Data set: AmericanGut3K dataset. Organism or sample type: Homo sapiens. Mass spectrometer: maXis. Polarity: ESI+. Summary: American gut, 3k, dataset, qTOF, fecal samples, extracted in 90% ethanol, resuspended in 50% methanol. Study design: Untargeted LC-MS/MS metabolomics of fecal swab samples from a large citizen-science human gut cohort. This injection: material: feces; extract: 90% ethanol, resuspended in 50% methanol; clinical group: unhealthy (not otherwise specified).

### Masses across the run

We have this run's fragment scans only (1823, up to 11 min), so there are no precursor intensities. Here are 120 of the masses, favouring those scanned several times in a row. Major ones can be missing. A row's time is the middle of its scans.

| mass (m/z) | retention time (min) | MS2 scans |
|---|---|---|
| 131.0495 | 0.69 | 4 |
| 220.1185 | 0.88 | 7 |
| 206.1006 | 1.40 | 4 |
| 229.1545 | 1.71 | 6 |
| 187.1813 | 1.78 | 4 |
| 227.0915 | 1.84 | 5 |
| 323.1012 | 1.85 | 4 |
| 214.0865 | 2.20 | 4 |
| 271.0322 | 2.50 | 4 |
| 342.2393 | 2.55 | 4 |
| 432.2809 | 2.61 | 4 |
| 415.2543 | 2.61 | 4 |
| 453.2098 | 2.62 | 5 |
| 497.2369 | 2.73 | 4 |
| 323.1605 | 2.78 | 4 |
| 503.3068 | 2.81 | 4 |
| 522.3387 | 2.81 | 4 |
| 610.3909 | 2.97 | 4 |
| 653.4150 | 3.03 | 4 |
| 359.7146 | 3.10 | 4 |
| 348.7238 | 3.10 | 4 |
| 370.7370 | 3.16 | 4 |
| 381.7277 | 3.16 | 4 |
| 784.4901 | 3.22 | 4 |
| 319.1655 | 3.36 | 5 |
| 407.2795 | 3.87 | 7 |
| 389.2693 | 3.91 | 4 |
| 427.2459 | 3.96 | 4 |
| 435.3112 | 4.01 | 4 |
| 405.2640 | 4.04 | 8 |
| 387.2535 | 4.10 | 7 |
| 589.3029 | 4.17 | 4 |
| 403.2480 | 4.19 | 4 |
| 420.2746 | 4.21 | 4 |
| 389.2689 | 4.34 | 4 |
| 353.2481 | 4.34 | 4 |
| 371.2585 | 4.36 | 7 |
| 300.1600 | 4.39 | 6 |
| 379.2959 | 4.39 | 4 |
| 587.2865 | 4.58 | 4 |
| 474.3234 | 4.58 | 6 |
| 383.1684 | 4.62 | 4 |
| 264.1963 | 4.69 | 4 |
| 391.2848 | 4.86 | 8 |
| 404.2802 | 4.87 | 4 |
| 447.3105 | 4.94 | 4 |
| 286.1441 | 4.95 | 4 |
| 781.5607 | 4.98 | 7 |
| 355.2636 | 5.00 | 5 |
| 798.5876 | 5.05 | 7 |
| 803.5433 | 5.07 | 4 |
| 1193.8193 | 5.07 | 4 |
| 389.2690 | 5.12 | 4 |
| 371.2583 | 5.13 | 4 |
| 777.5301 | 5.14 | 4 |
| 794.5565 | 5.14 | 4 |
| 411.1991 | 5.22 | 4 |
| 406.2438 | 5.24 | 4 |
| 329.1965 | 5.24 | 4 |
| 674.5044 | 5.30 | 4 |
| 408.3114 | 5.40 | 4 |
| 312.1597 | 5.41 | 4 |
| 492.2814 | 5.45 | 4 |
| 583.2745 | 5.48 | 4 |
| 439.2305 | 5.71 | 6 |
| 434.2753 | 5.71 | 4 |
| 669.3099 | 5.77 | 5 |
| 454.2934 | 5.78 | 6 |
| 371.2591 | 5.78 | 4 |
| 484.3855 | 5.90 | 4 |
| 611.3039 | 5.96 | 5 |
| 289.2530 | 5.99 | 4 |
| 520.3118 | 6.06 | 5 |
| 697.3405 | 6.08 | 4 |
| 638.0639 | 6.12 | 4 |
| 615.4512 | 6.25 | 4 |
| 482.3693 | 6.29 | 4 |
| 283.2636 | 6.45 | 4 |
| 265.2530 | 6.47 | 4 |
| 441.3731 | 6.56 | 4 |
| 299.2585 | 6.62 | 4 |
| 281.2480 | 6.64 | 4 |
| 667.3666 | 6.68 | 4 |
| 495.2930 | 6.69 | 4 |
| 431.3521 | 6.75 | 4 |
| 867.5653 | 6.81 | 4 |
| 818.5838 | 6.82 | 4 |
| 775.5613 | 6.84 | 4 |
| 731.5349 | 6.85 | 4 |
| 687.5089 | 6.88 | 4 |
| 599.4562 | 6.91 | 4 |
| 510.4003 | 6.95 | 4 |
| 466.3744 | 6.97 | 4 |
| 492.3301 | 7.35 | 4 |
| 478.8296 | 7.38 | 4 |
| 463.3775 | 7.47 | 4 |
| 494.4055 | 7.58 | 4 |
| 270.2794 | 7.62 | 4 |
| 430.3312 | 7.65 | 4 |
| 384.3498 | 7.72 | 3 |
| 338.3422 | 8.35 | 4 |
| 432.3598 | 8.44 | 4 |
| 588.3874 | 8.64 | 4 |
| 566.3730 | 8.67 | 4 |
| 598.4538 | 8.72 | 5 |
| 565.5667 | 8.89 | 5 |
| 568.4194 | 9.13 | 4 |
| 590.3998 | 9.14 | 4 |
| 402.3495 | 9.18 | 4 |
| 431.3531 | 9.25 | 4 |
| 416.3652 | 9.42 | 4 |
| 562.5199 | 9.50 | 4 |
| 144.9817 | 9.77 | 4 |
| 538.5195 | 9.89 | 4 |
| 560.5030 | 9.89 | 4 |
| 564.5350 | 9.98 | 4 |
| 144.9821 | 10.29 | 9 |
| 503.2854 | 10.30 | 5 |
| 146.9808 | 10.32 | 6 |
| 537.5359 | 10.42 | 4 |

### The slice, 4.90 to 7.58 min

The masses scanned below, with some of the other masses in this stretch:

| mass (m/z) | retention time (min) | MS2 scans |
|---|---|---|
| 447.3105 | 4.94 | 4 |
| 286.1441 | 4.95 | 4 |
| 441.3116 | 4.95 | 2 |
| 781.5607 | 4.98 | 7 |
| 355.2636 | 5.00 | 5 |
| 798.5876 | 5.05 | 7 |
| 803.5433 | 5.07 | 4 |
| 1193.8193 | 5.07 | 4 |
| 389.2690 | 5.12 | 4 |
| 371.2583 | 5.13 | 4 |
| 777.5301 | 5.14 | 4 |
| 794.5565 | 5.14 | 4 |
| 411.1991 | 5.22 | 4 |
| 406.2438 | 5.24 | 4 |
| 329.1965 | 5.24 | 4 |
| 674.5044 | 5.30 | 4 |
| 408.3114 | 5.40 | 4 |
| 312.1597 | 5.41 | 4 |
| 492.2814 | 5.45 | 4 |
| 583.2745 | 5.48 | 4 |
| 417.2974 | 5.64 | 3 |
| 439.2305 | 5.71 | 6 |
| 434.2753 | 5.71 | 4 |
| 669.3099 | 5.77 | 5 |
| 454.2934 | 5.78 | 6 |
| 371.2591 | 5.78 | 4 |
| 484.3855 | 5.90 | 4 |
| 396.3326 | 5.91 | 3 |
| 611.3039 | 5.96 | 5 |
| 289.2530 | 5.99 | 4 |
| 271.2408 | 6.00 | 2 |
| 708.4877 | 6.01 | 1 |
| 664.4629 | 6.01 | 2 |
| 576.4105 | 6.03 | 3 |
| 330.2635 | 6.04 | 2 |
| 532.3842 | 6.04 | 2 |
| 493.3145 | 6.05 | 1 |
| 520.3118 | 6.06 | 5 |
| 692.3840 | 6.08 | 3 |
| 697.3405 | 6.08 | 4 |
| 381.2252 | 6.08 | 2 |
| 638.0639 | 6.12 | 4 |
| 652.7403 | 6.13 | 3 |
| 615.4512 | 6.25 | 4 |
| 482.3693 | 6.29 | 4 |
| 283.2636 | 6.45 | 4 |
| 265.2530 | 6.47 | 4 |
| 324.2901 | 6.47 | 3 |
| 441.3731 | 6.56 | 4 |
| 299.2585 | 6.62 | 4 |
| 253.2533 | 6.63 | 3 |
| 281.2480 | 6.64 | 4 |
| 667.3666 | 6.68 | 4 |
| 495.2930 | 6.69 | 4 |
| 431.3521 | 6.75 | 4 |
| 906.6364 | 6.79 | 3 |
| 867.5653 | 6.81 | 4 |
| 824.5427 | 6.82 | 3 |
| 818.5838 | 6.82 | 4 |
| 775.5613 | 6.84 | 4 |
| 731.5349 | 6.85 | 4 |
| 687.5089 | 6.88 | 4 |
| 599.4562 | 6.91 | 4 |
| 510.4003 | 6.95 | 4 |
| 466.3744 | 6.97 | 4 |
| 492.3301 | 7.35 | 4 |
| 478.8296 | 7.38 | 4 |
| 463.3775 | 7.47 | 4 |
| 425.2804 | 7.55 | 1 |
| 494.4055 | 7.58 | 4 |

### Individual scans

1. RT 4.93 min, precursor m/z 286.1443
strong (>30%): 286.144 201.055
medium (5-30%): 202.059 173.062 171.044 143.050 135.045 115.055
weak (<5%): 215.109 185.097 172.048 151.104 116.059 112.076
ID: Neutral formula C17H19NO3 ([M+H]+); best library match Piperine, SMILES O=C(C=CC=Cc1ccc2c(c1)OCO2)N1CCCCC1. Isomers are not excluded.
Peak formulas, by exact mass:
- 112.076 C6H10NO+ (piece *C(=O)N1CCCCC1)
- 115.055 C9H7+ loss of C8H13NO3
- 135.045 C8H7O2+ loss of C9H13NO
- 143.050 C10H7O+ loss of C7H13NO2
- 171.044 C11H7O2+ loss of C6H13NO
- 201.055 C12H9O3+ (piece *C(=O)C=CC=Cc1ccc2c(c1)OCO2)
- 286.144 C17H20NO3+ precursor

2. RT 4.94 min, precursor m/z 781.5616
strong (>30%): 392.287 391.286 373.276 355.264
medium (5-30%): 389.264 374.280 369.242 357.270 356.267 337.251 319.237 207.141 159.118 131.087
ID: The ion is C48H77O8+. Confidence 0.99. Class: Steroids and steroid derivatives.
Peak formulas, by exact mass:
- 131.087 C10H11+
- 159.118 C12H15+
- 355.264 C24H35O2+
- 369.242 C24H33O3+
- 373.276 C24H37O3+
- 391.286 C24H39O4+

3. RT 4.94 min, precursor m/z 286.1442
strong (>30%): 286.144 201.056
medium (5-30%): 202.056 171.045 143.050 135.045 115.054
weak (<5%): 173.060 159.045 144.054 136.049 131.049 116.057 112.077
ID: [M+H]+, C17H19NO3, O=C(C=CC=Cc1ccc2c(c1)OCO2)N1CCCCC1, Piperine [level 2]. Belongs to Alkaloids and derivatives.
Peak formulas, by exact mass:
- 112.077 C6H10NO+ (piece *C(=O)N1CCCCC1)
- 115.054 C9H7+ loss of C8H13NO3
- 135.045 C8H7O2+ loss of C9H13NO
- 143.050 C10H7O+ loss of C7H13NO2
- 159.045 C10H7O2+ loss of C7H13NO
- 171.045 C11H7O2+ loss of C6H13NO
- 173.060 C11H9O2+ (piece *C=CC=Cc1ccc2c(c1)OCO2)
- 201.056 C12H9O3+ (piece *C(=O)C=CC=Cc1ccc2c(c1)OCO2)
- 286.144 C17H20NO3+ precursor

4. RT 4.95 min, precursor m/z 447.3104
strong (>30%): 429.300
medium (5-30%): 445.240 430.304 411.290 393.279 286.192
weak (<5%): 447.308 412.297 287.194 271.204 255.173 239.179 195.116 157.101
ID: The ion is C27H43O5+. Confidence 0.97.
Peak formulas, by exact mass:
- 393.279 C27H37O2+ loss of 3 H2O
- 411.290 C27H39O3+ loss of 2 H2O
- 429.300 C27H41O4+ loss of H2O

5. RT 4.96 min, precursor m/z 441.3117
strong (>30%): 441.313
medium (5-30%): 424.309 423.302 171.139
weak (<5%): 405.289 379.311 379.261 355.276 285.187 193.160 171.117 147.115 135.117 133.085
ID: The ion is C27H41N2O3+. Confidence 0.91.
Peak formulas, by exact mass:
- 135.117 C10H15+
- 171.117 C13H15+
- 171.139 C10H19O2+
- 193.160 C13H21O+
- 285.187 C19H25O2+ loss of C8H16N2O
- 355.276 C23H35N2O+ loss of C4H6O2
- 379.311 C26H39N2+ loss of CH2O3
- 423.302 C27H39N2O2+ loss of H2O
- 424.309 C27H40N2O2+•
- 441.313 C27H41N2O3+ precursor

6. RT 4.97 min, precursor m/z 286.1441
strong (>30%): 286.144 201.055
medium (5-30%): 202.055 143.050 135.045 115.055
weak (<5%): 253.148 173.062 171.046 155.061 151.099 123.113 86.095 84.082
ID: C17H19NO3, seen as [M+H]+. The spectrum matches Piperine, O=C(C=CC=Cc1ccc2c(c1)OCO2)N1CCCCC1 (MSI level 2). Belongs to Alkaloids and derivatives.
Peak formulas, by exact mass:
- 84.082 C5H10N+ tetrahydropyridinium (piperidine type)
- 115.055 C9H7+ loss of C8H13NO3
- 135.045 C8H7O2+ loss of C9H13NO
- 143.050 C10H7O+ loss of C7H13NO2
- 201.055 C12H9O3+ (piece *C(=O)C=CC=Cc1ccc2c(c1)OCO2)
- 286.144 C17H20NO3+ precursor

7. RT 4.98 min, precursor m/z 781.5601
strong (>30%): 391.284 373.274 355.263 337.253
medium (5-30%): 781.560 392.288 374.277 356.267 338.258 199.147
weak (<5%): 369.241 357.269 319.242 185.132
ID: The ion is C48H77O8+. Confidence 1.00. Class: Steroids and steroid derivatives.
Peak formulas, by exact mass:
- 319.242 C24H31+
- 337.253 C24H33O+
- 355.263 C24H35O2+
- 373.274 C24H37O3+
- 391.284 C24H39O4+
- 781.560 C48H77O8+ precursor

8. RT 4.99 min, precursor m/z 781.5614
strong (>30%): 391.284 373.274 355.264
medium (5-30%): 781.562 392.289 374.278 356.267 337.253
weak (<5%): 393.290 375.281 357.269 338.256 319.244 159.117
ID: The ion is C48H77O8+. Confidence 1.00. Class: Steroids and steroid derivatives.
Peak formulas, by exact mass:
- 337.253 C24H33O+
- 355.264 C24H35O2+
- 373.274 C24H37O3+
- 391.284 C24H39O4+
- 781.562 C48H77O8+ precursor

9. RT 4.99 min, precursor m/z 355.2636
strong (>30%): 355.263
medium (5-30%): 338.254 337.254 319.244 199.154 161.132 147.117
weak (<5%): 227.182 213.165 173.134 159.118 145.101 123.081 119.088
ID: The ion is C24H35O2+. Confidence 0.99. Class: Steroids and steroid derivatives. May be an in-source fragment.
Peak formulas, by exact mass:
- 123.081 C8H11O+
- 147.117 C11H15+
- 159.118 C12H15+ loss of C12H20O2
- 213.165 C16H21+ loss of C8H14O2
- 319.244 C24H31+ loss of 2 H2O
- 337.254 C24H33O+ loss of H2O
- 355.263 C24H35O2+ precursor

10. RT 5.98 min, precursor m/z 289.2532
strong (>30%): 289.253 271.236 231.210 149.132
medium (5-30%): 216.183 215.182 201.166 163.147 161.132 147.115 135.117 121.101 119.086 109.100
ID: The ion is C20H33O+.

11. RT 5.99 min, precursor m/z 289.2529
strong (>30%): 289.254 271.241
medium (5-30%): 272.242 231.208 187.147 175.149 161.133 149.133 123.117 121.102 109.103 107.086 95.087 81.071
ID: The ion is C20H33O+. A better scan would help confirm this. Confidence 0.97.
Peak formulas, by exact mass:
- 81.071 C6H9+
- 107.086 C8H11+ loss of C12H22O
- 121.102 C9H13+ loss of C11H20O
- 123.117 C9H15+ loss of C11H18O
- 149.133 C11H17+ loss of C9H16O
- 161.133 C12H17+ loss of C8H16O
- 175.149 C13H19+ loss of C7H14O
- 289.254 C20H33O+ precursor

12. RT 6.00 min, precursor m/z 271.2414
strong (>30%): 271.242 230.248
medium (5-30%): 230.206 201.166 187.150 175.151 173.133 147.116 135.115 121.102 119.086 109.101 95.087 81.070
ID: Tentative composition C20H31+.

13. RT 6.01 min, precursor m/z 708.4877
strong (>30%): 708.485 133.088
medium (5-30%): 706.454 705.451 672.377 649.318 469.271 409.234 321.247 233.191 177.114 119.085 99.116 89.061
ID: Tentative composition C34H71NNaO12+. This ion alone may not settle the call.

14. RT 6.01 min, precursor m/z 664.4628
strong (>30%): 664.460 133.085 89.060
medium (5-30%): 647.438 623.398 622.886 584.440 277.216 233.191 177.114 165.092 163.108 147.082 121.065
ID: Mass differences fit NH3 to 647.438. By mass alone: 165.092 C10H13O2+, 163.108 C6H15N2O3+, 121.065 C8H9O+, 89.060 C4H9O2+. Possible markers: 89.060 (polyethylene glycol unit). No formula scored well. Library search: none.

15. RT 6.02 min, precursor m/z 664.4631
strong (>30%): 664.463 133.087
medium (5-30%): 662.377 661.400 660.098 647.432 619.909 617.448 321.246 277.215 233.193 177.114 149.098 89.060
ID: Tentative composition C34H66NO11+.

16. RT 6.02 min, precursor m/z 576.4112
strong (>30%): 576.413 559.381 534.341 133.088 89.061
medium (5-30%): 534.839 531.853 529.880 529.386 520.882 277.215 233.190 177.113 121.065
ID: Tentative composition C30H58NO9+.

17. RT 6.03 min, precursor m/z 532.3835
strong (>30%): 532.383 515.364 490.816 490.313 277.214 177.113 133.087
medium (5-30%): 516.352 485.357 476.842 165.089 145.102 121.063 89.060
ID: Tentative composition C28H54NO8+. A better scan would help confirm this.

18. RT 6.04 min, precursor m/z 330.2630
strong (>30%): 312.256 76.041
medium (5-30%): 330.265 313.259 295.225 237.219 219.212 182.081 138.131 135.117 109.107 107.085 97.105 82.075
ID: The ion is C18H36NO4+. A better scan would help confirm this.

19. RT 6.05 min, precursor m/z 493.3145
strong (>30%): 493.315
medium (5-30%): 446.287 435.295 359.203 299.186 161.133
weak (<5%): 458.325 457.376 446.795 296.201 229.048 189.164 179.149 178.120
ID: By mass alone: 161.133 C12H17+. No formula scored well. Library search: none.

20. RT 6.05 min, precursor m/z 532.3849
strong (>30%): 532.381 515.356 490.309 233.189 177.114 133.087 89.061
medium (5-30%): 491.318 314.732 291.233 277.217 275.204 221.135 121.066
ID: By mass alone: 133.087 C6H13O3+. Possible markers: 133.087 (polyethylene glycol unit). No formula scored well. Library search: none.

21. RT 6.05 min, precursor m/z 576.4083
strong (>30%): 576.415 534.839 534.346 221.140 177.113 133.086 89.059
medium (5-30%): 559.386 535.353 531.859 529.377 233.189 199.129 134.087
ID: Tentative composition C30H58NO9+. A better scan would help confirm this.

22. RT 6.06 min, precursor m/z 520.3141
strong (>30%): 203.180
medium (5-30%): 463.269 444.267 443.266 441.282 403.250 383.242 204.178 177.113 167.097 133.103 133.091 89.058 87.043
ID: The ion is C25H46NO10+. A better scan would help confirm this. Confidence 0.91.
Peak formulas, by exact mass:
- 177.113 C8H17O4+
- 203.180 C15H23+
- 403.250 C24H35O5+
- 443.266 C23H39O8+ loss of C2H7NO2

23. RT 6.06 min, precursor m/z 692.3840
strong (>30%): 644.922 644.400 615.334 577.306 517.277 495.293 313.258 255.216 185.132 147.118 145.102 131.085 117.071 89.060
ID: Tentative composition C33H58NO14+. A better scan would help confirm this.

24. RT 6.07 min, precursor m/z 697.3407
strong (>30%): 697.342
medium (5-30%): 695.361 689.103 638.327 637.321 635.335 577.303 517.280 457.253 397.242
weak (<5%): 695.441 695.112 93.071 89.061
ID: Tentative composition C33H54NaO14+. A better scan would help confirm this.

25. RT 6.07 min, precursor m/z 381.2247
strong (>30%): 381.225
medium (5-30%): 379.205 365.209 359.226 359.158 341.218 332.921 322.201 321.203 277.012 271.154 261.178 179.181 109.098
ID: Tentative composition C19H34NaO6+. A better scan would help confirm this.

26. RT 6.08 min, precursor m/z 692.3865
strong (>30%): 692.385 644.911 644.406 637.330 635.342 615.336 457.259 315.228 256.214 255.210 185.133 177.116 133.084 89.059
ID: Tentative composition C33H58NO14+. A better scan would help confirm this.

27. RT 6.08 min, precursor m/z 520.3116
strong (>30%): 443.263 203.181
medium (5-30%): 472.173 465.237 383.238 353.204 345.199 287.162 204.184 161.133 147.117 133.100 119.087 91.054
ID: The ion is C25H46NO10+. A better scan would help confirm this. Confidence 0.92.
Peak formulas, by exact mass:
- 91.054 C7H7+
- 119.087 C9H11+
- 147.117 C11H15+
- 161.133 C12H17+
- 203.181 C15H23+

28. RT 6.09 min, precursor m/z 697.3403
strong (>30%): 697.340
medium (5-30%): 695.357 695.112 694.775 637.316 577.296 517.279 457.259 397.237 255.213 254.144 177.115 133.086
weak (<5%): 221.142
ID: Tentative composition C33H54NaO14+. A better scan would help confirm this.

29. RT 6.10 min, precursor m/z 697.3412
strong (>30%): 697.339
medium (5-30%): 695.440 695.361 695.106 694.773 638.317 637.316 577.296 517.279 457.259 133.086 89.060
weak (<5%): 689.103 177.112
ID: Tentative composition C33H54NaO14+. A better scan would help confirm this.

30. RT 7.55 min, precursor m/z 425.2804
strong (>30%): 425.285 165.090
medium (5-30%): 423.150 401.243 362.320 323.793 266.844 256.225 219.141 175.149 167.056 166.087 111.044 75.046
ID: By mass alone: 111.044 C6H7O2+. No formula scored well. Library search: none.

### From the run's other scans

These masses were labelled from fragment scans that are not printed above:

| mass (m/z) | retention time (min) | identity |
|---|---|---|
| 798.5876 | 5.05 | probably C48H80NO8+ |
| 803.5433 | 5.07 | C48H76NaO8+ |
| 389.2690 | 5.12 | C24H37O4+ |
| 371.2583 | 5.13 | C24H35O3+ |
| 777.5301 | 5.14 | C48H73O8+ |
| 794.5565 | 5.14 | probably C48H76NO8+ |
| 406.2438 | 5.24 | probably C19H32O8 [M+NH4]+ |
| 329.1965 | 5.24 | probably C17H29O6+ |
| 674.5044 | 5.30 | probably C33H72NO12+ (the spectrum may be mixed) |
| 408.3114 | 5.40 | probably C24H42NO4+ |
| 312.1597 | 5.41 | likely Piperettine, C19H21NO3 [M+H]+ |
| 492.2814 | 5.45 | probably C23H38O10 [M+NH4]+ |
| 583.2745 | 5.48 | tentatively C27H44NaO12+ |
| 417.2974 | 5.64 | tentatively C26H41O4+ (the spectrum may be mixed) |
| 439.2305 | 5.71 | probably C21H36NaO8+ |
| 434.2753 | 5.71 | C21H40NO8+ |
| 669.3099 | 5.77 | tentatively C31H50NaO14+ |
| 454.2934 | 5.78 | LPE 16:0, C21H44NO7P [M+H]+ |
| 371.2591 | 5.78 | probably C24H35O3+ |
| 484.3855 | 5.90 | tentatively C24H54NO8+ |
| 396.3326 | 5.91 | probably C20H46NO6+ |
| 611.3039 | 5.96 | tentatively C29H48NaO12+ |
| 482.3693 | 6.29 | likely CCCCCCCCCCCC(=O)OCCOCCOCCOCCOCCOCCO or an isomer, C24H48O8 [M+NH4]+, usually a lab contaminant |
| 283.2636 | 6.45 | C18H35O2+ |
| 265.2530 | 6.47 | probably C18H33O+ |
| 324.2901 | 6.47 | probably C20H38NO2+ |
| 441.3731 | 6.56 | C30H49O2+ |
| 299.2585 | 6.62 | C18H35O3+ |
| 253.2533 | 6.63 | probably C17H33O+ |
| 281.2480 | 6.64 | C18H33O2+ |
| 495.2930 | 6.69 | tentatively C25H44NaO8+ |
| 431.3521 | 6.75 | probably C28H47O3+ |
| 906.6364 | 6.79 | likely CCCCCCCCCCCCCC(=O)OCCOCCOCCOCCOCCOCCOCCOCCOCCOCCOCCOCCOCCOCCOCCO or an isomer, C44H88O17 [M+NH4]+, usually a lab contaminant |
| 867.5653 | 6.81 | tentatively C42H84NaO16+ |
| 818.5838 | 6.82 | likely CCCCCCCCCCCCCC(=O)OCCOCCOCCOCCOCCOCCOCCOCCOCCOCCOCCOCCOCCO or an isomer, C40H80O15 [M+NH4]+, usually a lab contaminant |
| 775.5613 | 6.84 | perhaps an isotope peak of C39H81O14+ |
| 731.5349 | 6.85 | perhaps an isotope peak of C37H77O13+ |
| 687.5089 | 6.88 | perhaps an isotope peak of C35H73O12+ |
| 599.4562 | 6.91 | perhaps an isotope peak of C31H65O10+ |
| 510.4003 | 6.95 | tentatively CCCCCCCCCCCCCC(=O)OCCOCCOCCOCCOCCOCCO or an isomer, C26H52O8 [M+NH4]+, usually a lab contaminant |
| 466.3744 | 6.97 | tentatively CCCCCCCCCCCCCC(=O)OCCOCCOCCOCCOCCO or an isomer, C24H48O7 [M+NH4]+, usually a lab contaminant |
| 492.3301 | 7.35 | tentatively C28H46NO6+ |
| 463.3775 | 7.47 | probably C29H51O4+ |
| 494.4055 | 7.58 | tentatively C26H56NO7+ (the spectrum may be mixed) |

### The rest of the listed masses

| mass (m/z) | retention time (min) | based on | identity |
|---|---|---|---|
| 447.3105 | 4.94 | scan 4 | C27H43O5+ |
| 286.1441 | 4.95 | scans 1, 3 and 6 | putatively Piperine, C17H19NO3 [M+H]+ |
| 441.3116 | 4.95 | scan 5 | C27H41N2O3+ |
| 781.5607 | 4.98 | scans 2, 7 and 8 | C48H77O8+ |
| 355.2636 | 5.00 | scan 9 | C24H35O2+ |
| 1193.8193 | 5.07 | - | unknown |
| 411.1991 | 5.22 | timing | probably [M+Na]+ of the molecule that gives 406.2438 (C19H32O8) |
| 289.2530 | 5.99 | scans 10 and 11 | probably C20H33O+ |
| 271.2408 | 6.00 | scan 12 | tentatively C20H31+ |
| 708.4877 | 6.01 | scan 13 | tentatively C34H71NNaO12+ |
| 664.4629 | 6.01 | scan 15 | tentatively C34H66NO11+ |
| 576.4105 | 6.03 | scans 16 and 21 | tentatively C30H58NO9+ |
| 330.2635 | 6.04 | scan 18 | probably C18H36NO4+ |
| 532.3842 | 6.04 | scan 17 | tentatively C28H54NO8+ |
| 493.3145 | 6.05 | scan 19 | unknown |
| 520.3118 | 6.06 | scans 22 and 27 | probably C25H46NO10+ |
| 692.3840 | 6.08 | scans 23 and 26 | tentatively C33H58NO14+ |
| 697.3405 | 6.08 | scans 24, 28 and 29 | tentatively C33H54NaO14+ |
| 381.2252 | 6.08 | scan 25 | tentatively C19H34NaO6+ |
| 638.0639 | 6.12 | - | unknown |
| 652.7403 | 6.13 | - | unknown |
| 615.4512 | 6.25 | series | probably a PEG-type polymer or detergent, one of a series 44.026 Da apart in neutral mass |
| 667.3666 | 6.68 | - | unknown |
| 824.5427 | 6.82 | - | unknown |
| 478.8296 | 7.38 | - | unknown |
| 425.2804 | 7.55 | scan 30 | unknown |

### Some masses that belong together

- At 5.24 min, 2 masses probably come from one molecule, C19H32O8: 406.2438 [M+NH4]+ and 411.1991 [M+Na]+.